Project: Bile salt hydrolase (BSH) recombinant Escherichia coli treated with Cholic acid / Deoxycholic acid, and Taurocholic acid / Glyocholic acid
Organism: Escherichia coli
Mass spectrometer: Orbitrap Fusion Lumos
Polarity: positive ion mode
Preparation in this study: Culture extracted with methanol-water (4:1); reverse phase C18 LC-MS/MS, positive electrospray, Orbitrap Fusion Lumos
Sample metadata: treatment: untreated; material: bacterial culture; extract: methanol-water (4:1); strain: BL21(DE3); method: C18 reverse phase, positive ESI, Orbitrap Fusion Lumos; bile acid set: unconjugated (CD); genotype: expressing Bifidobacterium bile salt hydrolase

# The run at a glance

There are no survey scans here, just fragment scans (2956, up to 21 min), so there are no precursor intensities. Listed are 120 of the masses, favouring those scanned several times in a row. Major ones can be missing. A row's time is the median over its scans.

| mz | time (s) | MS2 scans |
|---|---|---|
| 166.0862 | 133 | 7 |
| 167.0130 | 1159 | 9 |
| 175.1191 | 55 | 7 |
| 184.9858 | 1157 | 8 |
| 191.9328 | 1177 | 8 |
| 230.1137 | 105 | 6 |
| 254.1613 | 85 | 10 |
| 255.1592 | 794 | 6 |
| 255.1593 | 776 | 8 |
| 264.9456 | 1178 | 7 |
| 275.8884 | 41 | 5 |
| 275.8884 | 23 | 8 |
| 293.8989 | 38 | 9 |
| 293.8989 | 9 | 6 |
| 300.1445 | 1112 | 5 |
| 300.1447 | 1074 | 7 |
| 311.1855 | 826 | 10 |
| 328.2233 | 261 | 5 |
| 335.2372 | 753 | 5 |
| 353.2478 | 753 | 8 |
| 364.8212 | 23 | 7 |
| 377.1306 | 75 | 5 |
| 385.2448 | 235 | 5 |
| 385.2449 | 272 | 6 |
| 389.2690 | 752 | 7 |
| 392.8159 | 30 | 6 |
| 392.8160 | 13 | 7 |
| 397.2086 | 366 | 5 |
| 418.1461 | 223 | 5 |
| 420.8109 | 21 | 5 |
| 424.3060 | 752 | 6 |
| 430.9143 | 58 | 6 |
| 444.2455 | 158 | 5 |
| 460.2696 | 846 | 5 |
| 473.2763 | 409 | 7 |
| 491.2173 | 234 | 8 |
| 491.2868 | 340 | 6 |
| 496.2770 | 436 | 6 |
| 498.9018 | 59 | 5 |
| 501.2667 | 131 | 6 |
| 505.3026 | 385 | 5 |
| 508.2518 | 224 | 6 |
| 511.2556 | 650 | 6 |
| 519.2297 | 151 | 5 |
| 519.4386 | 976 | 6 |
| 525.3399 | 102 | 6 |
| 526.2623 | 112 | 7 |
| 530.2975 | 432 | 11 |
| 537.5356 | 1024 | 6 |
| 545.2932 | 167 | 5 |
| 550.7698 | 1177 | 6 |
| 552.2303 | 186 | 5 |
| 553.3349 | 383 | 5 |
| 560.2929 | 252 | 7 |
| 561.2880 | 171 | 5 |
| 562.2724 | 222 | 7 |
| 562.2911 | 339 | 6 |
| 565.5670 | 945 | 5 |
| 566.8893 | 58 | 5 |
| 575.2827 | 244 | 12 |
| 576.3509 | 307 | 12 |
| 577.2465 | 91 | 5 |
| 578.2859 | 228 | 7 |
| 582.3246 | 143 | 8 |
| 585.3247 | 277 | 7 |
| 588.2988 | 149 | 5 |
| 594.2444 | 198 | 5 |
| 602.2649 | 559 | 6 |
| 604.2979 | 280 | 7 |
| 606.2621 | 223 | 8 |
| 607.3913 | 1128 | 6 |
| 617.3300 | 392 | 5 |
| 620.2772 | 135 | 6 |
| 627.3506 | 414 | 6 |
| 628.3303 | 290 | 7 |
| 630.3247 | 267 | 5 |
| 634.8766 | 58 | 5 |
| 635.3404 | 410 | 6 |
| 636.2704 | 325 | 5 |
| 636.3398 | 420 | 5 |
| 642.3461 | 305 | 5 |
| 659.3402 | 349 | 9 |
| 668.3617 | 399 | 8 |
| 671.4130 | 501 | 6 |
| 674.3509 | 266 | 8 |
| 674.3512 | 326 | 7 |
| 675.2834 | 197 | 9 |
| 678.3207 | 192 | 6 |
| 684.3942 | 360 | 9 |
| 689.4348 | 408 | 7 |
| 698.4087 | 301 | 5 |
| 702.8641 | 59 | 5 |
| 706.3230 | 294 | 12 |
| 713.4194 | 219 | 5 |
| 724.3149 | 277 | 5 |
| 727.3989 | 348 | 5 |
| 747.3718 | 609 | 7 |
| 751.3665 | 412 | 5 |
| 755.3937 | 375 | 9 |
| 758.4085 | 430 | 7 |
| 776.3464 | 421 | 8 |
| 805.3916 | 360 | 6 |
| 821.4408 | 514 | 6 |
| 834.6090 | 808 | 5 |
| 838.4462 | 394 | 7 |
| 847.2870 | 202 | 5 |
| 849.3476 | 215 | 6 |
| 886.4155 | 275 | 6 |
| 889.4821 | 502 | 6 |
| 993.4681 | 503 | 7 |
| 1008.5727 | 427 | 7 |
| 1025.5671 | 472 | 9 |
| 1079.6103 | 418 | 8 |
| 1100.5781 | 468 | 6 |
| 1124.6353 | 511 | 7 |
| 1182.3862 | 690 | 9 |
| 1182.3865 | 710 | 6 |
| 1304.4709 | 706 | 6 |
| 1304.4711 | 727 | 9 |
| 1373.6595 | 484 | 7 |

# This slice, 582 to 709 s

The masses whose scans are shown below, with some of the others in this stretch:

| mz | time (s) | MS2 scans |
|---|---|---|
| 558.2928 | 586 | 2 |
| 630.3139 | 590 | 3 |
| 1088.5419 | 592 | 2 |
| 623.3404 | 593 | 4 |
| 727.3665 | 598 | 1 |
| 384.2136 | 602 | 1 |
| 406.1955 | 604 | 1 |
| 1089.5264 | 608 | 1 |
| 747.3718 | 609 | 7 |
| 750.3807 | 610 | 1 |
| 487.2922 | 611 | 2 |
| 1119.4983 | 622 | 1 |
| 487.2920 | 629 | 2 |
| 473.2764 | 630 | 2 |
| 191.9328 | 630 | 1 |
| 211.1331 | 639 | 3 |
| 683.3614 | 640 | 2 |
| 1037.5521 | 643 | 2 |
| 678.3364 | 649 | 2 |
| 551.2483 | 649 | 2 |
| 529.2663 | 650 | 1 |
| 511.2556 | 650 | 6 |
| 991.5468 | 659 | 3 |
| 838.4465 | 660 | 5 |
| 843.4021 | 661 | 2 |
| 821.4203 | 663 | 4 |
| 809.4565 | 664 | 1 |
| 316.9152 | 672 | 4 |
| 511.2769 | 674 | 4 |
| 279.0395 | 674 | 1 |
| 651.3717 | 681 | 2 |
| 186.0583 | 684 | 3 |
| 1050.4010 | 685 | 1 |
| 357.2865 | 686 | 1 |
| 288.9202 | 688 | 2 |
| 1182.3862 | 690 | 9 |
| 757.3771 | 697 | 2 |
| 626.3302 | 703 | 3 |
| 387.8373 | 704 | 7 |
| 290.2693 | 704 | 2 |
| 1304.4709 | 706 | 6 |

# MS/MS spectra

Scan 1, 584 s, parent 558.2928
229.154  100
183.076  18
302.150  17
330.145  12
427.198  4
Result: Fragments: 302.150 C16H20N3O3+, 229.154 C11H21N2O3+, 183.076 C8H11N2O3+. Ion C28H40N5O7+, likely [M+H]+ of C28H39N5O7; structure open. Class: Polypeptides.
Candidates for C28H39N5O7 [M+H]+, with the chance of each:
- CCC(C)C(NC(=O)C1CCCN1C(=O)C(Cc1ccccc1)NC(=O)C(C)NC(=O)C1CCC(=O)N1)C(=O)O (in silico), p=0.10
- CC(C)CC(NC(=O)C1CCCN1C(=O)C(Cc1ccccc1)NC(=O)C(C)NC(=O)C1CCC(=O)N1)C(=O)O (in silico), p=0.06
- none of these, p=0.84

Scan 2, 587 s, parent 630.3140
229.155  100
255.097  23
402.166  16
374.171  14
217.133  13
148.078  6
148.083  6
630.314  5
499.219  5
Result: Fragments: 402.166 C20H24N3O6+, 255.097 C11H15N2O5+, 229.155 C11H21N2O3+. Ion C31H44N5O9+, likely [M+H]+ of C31H43N5O9; structure open.

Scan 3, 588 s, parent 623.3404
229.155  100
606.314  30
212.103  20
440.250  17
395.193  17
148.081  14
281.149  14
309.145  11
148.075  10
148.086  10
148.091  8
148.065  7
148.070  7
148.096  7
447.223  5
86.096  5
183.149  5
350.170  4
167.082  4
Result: Ion C29H47N6O9+, likely [M+H]+ of C29H46N6O9; structure open.

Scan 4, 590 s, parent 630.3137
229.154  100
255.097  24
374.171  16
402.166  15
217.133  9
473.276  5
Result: Assigned ions: 374.171 C19H24N3O5+, 255.097 C11H15N2O5+, 229.154 C11H21N2O3+. Ion C31H44N5O9+, likely [M+H]+ of C31H43N5O9; structure open.

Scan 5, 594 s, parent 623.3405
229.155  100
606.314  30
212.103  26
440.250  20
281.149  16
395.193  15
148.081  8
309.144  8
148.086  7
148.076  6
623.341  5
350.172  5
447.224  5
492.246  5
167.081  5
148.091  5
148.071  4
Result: Fragment formulas: 606.314 C29H44N5O9+, 229.155 C11H21N2O3+. Ion C29H47N6O9+, likely [M+H]+ of C29H46N6O9; structure open.

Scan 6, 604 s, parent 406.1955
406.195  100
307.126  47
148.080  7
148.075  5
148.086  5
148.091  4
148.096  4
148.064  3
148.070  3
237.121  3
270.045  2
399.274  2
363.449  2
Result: Ion C18H29N3NaO6+, likely [M+Na]+ of C18H29N3O6; structure open. Another ion of the same compound would help confirm this.

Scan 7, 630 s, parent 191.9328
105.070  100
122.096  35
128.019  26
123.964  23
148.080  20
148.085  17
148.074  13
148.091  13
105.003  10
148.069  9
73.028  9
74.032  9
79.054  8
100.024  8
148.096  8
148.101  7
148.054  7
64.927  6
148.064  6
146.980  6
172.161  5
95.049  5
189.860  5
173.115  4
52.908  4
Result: No confident match or formula.

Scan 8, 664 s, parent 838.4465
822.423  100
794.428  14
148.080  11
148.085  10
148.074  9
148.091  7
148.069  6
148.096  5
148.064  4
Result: Ion formula C41H60N9O10+; adduct and structure open. This scan alone may not settle the call.

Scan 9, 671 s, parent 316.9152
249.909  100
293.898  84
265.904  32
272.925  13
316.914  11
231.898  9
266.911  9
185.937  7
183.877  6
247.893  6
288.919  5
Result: Reads as inorganic or metal-containing ion.

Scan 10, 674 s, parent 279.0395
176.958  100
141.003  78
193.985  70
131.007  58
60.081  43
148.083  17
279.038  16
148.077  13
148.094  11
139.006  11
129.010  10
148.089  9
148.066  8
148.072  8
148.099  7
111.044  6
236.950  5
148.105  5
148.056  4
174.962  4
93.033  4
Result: Fragments with one fitting formula: 111.044 C6H7O2+, 60.081 C3H10N+.

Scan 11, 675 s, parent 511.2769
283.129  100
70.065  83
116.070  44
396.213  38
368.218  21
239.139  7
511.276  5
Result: Fragments with one fitting formula: 116.070 C5H10NO2+, 70.065 C4H8N+. Commonly read as 70.065 (proline immonium), though other structures fit. Ranked ion formulas (unconfirmed): C24H39N4O8+, score 0.21.

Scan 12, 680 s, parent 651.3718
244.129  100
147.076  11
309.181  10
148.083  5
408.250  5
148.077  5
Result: Ion C31H51N6O9+, likely [M+H]+ of C31H50N6O9; structure open.

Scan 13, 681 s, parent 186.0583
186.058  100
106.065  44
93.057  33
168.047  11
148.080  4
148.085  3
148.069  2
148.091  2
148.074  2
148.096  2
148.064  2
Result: Mass differences fit H2O to 168.047. Ion C8H12NO2S+, likely [M+H]+ of C8H11NO2S; structure open. Class: Pyridines and derivatives.

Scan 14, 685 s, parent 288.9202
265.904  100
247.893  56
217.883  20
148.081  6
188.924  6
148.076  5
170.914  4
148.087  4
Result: Reads as inorganic or metal-containing ion.

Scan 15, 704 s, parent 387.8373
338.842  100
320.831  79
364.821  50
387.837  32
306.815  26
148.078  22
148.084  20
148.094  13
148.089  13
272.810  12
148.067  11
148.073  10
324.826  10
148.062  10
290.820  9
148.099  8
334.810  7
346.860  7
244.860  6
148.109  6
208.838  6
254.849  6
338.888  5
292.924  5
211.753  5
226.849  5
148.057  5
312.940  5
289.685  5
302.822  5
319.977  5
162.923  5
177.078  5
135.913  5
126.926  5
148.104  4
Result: Reads as inorganic or metal-containing ion.

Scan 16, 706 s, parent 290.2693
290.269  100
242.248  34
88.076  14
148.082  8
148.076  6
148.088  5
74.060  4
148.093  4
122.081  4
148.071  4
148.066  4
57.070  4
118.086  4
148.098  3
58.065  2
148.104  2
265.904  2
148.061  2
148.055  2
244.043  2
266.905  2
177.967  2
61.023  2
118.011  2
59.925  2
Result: Best ion formula, uncertain: C16H36NO3+.

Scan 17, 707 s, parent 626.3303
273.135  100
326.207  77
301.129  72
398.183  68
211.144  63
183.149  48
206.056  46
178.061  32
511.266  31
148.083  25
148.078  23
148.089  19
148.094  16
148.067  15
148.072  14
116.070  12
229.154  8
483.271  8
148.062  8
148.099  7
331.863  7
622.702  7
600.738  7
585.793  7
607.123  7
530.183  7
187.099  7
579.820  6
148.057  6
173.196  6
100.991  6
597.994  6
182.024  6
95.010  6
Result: Ion C31H44N7O7+, likely [M+H]+ of C31H43N7O7; structure open.

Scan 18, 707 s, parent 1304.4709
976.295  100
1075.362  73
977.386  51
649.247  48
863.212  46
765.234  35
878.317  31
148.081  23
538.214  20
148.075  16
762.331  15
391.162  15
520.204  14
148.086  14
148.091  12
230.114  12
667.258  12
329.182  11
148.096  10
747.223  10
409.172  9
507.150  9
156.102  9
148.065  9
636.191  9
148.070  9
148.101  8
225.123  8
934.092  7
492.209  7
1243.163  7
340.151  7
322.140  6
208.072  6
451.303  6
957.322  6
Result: Fragments with one fitting formula: 156.102 C8H14NO2+.

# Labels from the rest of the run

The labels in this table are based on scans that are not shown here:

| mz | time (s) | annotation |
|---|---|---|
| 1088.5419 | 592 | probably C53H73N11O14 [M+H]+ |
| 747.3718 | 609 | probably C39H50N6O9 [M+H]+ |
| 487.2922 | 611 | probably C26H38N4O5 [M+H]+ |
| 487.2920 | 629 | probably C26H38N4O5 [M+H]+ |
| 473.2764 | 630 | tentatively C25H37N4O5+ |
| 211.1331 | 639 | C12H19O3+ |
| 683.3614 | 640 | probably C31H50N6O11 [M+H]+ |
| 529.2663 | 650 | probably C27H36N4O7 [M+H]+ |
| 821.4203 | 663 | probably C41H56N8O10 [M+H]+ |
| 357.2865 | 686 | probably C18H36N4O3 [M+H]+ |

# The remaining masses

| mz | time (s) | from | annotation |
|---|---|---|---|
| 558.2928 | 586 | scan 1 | probably C28H39N5O7 [M+H]+ |
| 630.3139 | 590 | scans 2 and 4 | probably C31H43N5O9 [M+H]+ |
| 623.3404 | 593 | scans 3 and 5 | probably C29H46N6O9 [M+H]+ |
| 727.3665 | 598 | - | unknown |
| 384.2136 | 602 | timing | probably [M+H]+ of the molecule that gives 406.1955 (C18H29N3O6) |
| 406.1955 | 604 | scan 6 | probably C18H29N3O6 [M+Na]+ |
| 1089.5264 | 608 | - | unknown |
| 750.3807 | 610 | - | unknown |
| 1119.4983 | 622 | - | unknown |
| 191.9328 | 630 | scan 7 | unknown |
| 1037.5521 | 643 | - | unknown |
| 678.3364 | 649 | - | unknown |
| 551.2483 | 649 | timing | probably [M+Na]+ of the molecule that gives 529.2663 (C27H36N4O7) |
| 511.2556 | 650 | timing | probably [M+H-H2O]+ of the molecule that gives 529.2663 (C27H36N4O7) |
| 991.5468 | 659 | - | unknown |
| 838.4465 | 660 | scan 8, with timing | probably [M+NH4]+ of the molecule that gives 821.4203 (C41H56N8O10) |
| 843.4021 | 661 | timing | probably [M+Na]+ of the molecule that gives 821.4203 (C41H56N8O10) |
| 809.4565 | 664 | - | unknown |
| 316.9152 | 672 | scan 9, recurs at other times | probably an inorganic or metal-containing ion (perhaps background, or a peak's tail) |
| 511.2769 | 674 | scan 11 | unknown |
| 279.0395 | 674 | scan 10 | unknown |
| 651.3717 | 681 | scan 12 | probably C31H50N6O9 [M+H]+ |
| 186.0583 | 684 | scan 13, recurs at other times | probably C8H11NO2S [M+H]+ (perhaps background, or a peak's tail) |
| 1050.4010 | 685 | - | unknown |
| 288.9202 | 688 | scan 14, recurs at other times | probably an inorganic or metal-containing ion (perhaps background, or a peak's tail) |
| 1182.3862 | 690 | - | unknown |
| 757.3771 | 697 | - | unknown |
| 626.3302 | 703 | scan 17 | probably C31H43N7O7 [M+H]+ |
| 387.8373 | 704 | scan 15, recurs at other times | probably an inorganic or metal-containing ion (perhaps background, or a peak's tail) |
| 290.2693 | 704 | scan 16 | tentatively C16H36NO3+ |
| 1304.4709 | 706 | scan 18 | unknown |

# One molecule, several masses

- At 604 s, 2 masses probably come from one molecule, C18H29N3O6: 406.1955 [M+Na]+ and 384.2136 [M+H]+.
- At 650 s, 3 masses probably come from one molecule, C27H36N4O7: 529.2663 [M+H]+, 551.2483 [M+Na]+ and 511.2556 [M+H-H2O]+.
- At 663 s, 3 masses probably come from one molecule, C41H56N8O10: 821.4203 [M+H]+, 843.4021 [M+Na]+ and 838.4465 [M+NH4]+.